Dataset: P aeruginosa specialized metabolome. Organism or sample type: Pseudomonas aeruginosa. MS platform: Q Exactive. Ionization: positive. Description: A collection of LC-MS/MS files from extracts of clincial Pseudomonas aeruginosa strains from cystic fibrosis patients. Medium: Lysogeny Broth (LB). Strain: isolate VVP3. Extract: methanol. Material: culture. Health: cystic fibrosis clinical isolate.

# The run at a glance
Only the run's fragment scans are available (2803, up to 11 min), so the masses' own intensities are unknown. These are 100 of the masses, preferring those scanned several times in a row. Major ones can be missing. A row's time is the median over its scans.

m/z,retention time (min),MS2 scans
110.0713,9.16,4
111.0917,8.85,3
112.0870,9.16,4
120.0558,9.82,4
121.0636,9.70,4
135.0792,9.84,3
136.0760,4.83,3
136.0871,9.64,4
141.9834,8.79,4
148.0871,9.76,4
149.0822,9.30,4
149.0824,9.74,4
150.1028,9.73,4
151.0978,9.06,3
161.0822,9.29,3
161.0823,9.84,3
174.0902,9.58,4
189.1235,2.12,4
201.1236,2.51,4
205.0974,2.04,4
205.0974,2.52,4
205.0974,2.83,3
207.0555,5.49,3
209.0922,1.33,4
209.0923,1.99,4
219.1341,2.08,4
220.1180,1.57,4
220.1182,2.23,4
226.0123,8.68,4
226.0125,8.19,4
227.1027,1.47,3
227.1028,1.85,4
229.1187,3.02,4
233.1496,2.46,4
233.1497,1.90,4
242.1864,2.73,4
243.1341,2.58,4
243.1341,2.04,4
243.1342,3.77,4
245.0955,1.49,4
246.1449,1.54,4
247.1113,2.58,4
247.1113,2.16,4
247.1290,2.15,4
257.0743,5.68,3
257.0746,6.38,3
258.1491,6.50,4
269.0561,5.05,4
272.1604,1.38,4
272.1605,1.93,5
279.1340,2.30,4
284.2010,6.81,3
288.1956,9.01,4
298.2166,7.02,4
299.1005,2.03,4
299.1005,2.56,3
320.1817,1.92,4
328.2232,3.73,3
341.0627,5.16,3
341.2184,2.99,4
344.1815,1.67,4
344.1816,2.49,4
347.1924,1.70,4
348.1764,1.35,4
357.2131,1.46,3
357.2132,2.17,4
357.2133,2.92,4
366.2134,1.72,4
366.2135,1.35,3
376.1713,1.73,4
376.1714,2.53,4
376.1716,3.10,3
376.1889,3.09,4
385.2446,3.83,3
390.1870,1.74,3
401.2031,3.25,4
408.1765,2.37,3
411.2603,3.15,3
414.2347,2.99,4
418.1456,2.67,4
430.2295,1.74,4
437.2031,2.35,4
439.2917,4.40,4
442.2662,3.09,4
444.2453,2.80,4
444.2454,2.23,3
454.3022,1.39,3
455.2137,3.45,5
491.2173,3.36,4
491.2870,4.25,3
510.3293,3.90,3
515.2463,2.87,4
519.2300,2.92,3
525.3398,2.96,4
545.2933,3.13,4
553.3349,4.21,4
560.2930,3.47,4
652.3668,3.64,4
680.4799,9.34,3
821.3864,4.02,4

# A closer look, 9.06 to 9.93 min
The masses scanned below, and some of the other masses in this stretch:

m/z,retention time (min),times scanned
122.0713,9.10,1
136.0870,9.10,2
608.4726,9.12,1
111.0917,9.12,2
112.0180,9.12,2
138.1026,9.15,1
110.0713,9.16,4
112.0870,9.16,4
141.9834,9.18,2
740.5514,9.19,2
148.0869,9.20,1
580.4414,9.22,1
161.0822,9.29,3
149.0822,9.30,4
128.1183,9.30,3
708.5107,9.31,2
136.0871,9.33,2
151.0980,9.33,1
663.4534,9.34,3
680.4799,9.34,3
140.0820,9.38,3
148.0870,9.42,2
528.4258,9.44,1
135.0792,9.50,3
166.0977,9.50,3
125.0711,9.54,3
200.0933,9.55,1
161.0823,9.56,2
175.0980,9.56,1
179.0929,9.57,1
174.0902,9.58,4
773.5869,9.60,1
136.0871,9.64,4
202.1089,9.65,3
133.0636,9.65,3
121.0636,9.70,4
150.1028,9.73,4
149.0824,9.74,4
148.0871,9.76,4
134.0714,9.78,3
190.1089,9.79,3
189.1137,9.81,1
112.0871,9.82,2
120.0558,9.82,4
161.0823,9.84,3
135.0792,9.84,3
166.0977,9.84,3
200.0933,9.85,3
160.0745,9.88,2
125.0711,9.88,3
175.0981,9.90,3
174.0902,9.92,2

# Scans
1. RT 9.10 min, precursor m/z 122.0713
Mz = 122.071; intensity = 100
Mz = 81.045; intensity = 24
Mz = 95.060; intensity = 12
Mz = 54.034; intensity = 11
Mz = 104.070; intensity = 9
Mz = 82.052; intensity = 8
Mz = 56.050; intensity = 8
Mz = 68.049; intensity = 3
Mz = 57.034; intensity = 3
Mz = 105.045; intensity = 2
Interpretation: Ion formula C6H8N3+; adduct and structure open.
Assigned peaks: 54.034 = C3H4N+; 56.050 = C3H6N+; 68.049 = C4H6N+; 81.045 = C4H5N2+; 95.060 = C5H7N2+; 105.045 = C6H5N2+; 122.071 = C6H8N3+ (precursor)

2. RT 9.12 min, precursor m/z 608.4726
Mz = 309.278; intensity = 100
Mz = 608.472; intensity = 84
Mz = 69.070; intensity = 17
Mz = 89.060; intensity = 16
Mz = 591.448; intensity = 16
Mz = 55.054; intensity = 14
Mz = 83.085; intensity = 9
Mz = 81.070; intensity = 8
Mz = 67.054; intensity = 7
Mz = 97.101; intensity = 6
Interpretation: C32H66NO9+; most likely C32H62O9 as [M+NH4]+. No structure assigned. Likely class: Fatty Acyls.
Assigned peaks: 55.054 = C4H7+; 67.054 = C5H7+; 69.070 = C5H9+; 81.070 = C6H9+; 83.085 = C6H11+; 97.101 = C7H13+; 309.278 = C20H37O2+; 591.448 = C32H63O9+; 608.472 = C32H66NO9+ (precursor)
Possible structures for C32H62O9 [M+NH4]+ (probability): CCCCCCCCC=CCCCCCCCC(=O)OCCOCCOCCOCCOCCOCCOCCO (in silico) (0.18); other (0.82)

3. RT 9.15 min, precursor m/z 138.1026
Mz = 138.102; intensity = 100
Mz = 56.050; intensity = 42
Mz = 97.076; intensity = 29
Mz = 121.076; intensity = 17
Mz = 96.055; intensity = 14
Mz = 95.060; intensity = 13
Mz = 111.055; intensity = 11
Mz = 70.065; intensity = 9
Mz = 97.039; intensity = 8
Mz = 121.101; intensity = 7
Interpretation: Ion formula C7H12N3+; adduct and structure open.
Assigned peaks: 56.050 = C3H6N+; 70.065 = C4H8N+; 95.060 = C5H7N2+; 96.055 = C4H6N3+; 97.076 = C5H9N2+; 121.076 = C7H9N2+; 138.102 = C7H12N3+ (precursor)

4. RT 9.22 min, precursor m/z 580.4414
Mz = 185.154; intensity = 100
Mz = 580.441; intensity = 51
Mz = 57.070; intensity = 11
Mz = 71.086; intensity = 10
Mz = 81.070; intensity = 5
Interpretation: Likely CCCCCCCCC(=O)OCCOCCOCCOCCOCCOCCOC(=O)CCCCCCCC (C30H58O9, [M+NH4]+). Likely class: Glycerolipids.
Assigned peaks: 57.070 = C4H9+; 71.086 = C5H11+; 81.070 = C6H9+; 185.154 = C11H21O2+; 580.441 = C30H62NO9+ (precursor)
Possible structures for C30H58O9 [M+NH4]+ (probability): CCCCCCCCC(=O)OCCOCCOCCOCCOCCOCCOC(=O)CCCCCCCC (0.77); other (0.23)

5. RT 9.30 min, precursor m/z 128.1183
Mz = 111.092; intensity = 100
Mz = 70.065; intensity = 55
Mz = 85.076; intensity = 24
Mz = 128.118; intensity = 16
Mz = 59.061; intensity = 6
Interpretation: Ion formula C6H14N3+; adduct and structure open.
Assigned peaks: 59.061 = C2H7N2+; 70.065 = C4H8N+; 85.076 = C4H9N2+; 111.092 = C6H11N2+; 128.118 = C6H14N3+ (precursor)
Possible structures for C6H13N3 [M+H]+ (probability): 2-(2-methyl-4,5-dihydroimidazol-1-yl)ethanamine, CC1=NCCN1CCN (0.10); other (0.90)

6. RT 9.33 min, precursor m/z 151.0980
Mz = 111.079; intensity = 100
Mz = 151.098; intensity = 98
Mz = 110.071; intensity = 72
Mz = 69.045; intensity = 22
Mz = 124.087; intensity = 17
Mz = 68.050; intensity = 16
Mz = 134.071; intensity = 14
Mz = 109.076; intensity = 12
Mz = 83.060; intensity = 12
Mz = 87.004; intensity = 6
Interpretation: Ion formula C7H11N4+; adduct and structure open.
Assigned peaks: 68.050 = C4H6N+; 69.045 = C3H5N2+; 83.060 = C4H7N2+; 109.076 = C6H9N2+; 110.071 = C5H8N3+; 124.087 = C6H10N3+; 134.071 = C7H8N3+; 151.098 = C7H11N4+ (precursor)

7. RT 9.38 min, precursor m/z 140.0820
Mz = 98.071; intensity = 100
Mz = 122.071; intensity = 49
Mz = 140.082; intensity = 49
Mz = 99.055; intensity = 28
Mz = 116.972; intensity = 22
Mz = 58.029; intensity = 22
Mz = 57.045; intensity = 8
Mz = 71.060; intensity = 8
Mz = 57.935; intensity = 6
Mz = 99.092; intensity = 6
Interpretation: C6H10N3O+; most likely C6H9N3O as [M+H]+. No structure assigned.
Assigned peaks: 57.045 = C2H5N2+; 58.029 = C2H4NO+; 71.060 = C3H7N2+; 98.071 = C4H8N3+; 99.055 = C4H7N2O+; 122.071 = C6H8N3+; 140.082 = C6H10N3O+ (precursor)

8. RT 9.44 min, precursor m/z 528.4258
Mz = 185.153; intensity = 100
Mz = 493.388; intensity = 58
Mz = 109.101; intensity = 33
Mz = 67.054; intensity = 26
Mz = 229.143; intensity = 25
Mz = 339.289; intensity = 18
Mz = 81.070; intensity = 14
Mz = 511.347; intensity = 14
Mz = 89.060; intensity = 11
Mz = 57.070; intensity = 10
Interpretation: Ion formula C30H58NO6+; adduct and structure open.
Assigned peaks: 57.070 = C4H9+; 67.054 = C5H7+; 81.070 = C6H9+; 109.101 = C8H13+; 185.153 = C11H21O2+; 229.143 = C12H21O4+; 339.289 = C21H39O3+; 493.388 = C30H53O5+

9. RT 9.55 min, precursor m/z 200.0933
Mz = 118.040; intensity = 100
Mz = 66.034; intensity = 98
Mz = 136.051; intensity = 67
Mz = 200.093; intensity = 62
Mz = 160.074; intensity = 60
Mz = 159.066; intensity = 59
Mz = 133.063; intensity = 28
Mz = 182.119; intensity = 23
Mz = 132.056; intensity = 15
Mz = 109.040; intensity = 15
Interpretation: Ion formula C10H10N5+; adduct and structure open.
Assigned peaks: 66.034 = C4H4N+; 118.040 = C6H4N3+; 132.056 = C7H6N3+; 133.063 = C7H7N3+•; 159.066 = C8H7N4+; 160.074 = C8H8N4+•; 200.093 = C10H10N5+ (precursor)

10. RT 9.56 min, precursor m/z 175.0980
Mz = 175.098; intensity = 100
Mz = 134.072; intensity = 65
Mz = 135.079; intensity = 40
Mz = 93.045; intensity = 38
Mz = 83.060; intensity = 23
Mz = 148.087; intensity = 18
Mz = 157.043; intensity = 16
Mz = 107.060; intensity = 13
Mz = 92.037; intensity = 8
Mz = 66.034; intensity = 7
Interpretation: Ion formula C9H11N4+; adduct and structure open.
Assigned peaks: 66.034 = C4H4N+; 83.060 = C4H7N2+; 92.037 = C5H4N2+•; 93.045 = C5H5N2+; 107.060 = C6H7N2+; 134.072 = C7H8N3+; 135.079 = C7H9N3+•; 148.087 = C8H10N3+; 175.098 = C9H11N4+ (precursor)

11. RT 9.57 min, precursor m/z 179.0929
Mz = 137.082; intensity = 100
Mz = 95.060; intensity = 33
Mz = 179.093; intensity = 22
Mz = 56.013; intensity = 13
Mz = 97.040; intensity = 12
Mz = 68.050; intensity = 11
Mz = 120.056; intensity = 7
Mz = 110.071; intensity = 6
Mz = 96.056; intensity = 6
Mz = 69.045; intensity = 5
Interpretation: Ion formula C8H11N4O+; adduct and structure open.
Assigned peaks: 56.013 = C2H2NO+; 68.050 = C4H6N+; 69.045 = C3H5N2+; 95.060 = C5H7N2+; 96.056 = C4H6N3+; 97.040 = C4H5N2O+; 110.071 = C5H8N3+; 120.056 = C6H6N3+; 137.082 = C6H9N4+; 179.093 = C8H11N4O+ (precursor)

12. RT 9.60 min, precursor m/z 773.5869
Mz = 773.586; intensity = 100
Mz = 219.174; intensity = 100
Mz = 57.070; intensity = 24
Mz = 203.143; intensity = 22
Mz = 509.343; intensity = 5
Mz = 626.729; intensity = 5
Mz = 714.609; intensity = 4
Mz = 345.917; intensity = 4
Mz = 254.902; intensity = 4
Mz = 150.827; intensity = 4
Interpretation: Best ion formula, uncertain: C54H77O3+.
Assigned peaks: 57.070 = C4H9+; 203.143 = C14H19O+; 219.174 = C15H23O+; 773.586 = C54H77O3+ (precursor)

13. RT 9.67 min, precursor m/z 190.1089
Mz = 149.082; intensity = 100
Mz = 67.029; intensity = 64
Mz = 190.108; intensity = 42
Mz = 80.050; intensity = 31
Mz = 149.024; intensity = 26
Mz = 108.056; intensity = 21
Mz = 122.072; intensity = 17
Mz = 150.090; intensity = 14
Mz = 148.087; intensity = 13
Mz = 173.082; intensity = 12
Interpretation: Ion formula C9H12N5+; adduct and structure open.
Assigned peaks: 67.029 = C3H3N2+; 80.050 = C5H6N+; 108.056 = C5H6N3+; 122.072 = C6H8N3+; 148.087 = C8H10N3+; 149.082 = C7H9N4+; 150.090 = C7H10N4+•; 173.082 = C9H9N4+; 190.108 = C9H12N5+ (precursor)

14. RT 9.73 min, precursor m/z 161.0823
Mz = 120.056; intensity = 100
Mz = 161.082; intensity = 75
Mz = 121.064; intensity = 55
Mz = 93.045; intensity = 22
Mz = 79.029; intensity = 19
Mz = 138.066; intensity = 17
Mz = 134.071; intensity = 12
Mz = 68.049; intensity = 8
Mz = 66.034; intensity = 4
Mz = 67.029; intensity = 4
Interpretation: Ion formula C8H9N4+; adduct and structure open.
Assigned peaks: 66.034 = C4H4N+; 68.049 = C4H6N+; 79.029 = C4H3N2+; 93.045 = C5H5N2+; 120.056 = C6H6N3+; 121.064 = C6H7N3+•; 134.071 = C7H8N3+; 161.082 = C8H9N4+ (precursor)

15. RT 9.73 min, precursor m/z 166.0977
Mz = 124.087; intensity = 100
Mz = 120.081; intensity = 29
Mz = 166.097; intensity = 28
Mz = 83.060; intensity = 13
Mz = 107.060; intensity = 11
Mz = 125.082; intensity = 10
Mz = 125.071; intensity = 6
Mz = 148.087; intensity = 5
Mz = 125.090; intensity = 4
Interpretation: Ion formula C8H12N3O+; adduct and structure open.
Assigned peaks: 83.060 = C4H7N2+; 107.060 = C6H7N2+; 124.087 = C6H10N3+; 125.071 = C6H9N2O+; 148.087 = C8H10N3+; 166.097 = C8H12N3O+ (precursor)

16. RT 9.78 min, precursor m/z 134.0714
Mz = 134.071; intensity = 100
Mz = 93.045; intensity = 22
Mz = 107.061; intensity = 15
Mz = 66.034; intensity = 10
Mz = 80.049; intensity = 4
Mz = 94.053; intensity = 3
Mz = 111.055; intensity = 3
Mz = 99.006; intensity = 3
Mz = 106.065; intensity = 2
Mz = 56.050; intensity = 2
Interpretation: Ion formula C7H8N3+; adduct and structure open.
Assigned peaks: 56.050 = C3H6N+; 66.034 = C4H4N+; 80.049 = C5H6N+; 93.045 = C5H5N2+; 94.053 = C5H6N2+•; 107.061 = C6H7N2+; 134.071 = C7H8N3+ (precursor)

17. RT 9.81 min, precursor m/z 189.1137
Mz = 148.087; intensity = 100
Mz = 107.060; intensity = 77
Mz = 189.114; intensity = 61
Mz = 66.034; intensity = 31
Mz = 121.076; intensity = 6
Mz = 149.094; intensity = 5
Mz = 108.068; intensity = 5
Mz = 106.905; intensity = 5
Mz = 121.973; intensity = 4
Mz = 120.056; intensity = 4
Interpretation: Ion formula C10H13N4+; adduct and structure open.
Assigned peaks: 66.034 = C4H4N+; 107.060 = C6H7N2+; 121.076 = C7H9N2+; 148.087 = C8H10N3+; 189.114 = C10H13N4+ (precursor)

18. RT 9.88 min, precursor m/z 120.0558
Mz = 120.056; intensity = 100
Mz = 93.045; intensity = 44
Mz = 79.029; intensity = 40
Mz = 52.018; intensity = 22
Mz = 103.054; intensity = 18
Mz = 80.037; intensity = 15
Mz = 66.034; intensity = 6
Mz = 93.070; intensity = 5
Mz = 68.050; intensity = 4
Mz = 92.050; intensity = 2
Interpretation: Ion formula C6H6N3+; adduct and structure open.
Assigned peaks: 52.018 = C3H2N+; 66.034 = C4H4N+; 79.029 = C4H3N2+; 80.037 = C4H4N2+•; 93.045 = C5H5N2+; 120.056 = C6H6N3+ (precursor)

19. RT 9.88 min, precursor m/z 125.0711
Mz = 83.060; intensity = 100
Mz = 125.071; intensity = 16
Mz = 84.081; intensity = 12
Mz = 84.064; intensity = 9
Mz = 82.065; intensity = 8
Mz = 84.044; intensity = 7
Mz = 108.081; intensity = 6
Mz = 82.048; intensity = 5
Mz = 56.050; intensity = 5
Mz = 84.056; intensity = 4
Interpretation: Ion formula C6H9N2O+; adduct and structure open.
Assigned peaks: 56.050 = C3H6N+; 82.065 = C5H8N+; 83.060 = C4H7N2+; 84.044 = C4H6NO+; 125.071 = C6H9N2O+ (precursor)

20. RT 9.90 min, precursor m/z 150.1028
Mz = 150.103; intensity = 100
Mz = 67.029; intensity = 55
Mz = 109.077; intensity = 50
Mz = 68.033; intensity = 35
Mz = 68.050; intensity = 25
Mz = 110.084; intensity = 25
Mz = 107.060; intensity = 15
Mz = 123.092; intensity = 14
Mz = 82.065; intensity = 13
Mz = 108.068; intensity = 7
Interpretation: Ion formula C8H12N3+; adduct and structure open.
Assigned peaks: 67.029 = C3H3N2+; 68.050 = C4H6N+; 82.065 = C5H8N+; 107.060 = C6H7N2+; 108.068 = C6H8N2+•; 109.077 = C6H9N2+; 123.092 = C7H11N2+; 150.103 = C8H12N3+ (precursor)

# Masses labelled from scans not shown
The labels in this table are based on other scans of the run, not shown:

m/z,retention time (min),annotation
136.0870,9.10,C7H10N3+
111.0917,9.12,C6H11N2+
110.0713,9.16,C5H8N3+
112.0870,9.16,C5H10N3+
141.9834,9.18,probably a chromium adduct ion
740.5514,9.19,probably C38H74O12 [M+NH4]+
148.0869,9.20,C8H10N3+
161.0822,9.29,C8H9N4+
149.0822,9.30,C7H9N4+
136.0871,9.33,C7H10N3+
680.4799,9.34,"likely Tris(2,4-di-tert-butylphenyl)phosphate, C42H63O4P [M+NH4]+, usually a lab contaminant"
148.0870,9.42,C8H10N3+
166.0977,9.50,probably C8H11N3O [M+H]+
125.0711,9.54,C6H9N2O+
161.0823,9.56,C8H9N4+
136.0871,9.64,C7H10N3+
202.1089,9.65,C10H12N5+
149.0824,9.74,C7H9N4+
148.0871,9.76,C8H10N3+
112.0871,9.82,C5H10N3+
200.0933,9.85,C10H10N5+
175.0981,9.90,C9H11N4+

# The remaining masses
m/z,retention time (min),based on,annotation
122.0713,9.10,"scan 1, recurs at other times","C6H8N3+ (perhaps background, or a peak's tail)"
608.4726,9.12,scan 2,probably C32H62O9 [M+NH4]+
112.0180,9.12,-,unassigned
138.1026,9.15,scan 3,C7H12N3+
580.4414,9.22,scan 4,"likely CCCCCCCCC(=O)OCCOCCOCCOCCOCCOCCOC(=O)CCCCCCCC, C30H58O9 [M+NH4]+, usually a lab contaminant"
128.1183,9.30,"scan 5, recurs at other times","C6H14N3+ (perhaps background, or a peak's tail)"
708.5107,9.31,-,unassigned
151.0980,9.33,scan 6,C7H11N4+
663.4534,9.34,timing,"probably [M+H]+ of the molecule that gives 680.4799 (likely Tris(2,4-di-tert-butylphenyl)phosphate), usually a lab contaminant"
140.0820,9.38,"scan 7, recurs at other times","probably C6H9N3O [M+H]+ (perhaps background, or a peak's tail)"
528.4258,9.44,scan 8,C30H58NO6+
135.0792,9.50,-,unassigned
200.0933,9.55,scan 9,C10H10N5+
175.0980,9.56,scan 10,C9H11N4+
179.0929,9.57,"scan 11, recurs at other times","C8H11N4O+ (perhaps background, or a peak's tail)"
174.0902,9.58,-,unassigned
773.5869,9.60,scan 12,tentatively C54H77O3+
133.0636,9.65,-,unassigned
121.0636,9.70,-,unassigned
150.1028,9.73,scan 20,C8H12N3+
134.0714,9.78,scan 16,C7H8N3+
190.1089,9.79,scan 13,C9H12N5+
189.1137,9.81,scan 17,C10H13N4+
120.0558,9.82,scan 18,C6H6N3+
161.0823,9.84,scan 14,C8H9N4+
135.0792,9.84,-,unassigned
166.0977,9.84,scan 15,C8H12N3O+
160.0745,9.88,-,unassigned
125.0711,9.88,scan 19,C6H9N2O+
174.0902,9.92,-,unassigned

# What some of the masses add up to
- At 9.34 min, 2 masses probably come from one molecule, likely Tris(2,4-di-tert-butylphenyl)phosphate (C42H63O4P), usually a lab contaminant: 680.4799 [M+NH4]+ and 663.4534 [M+H]+.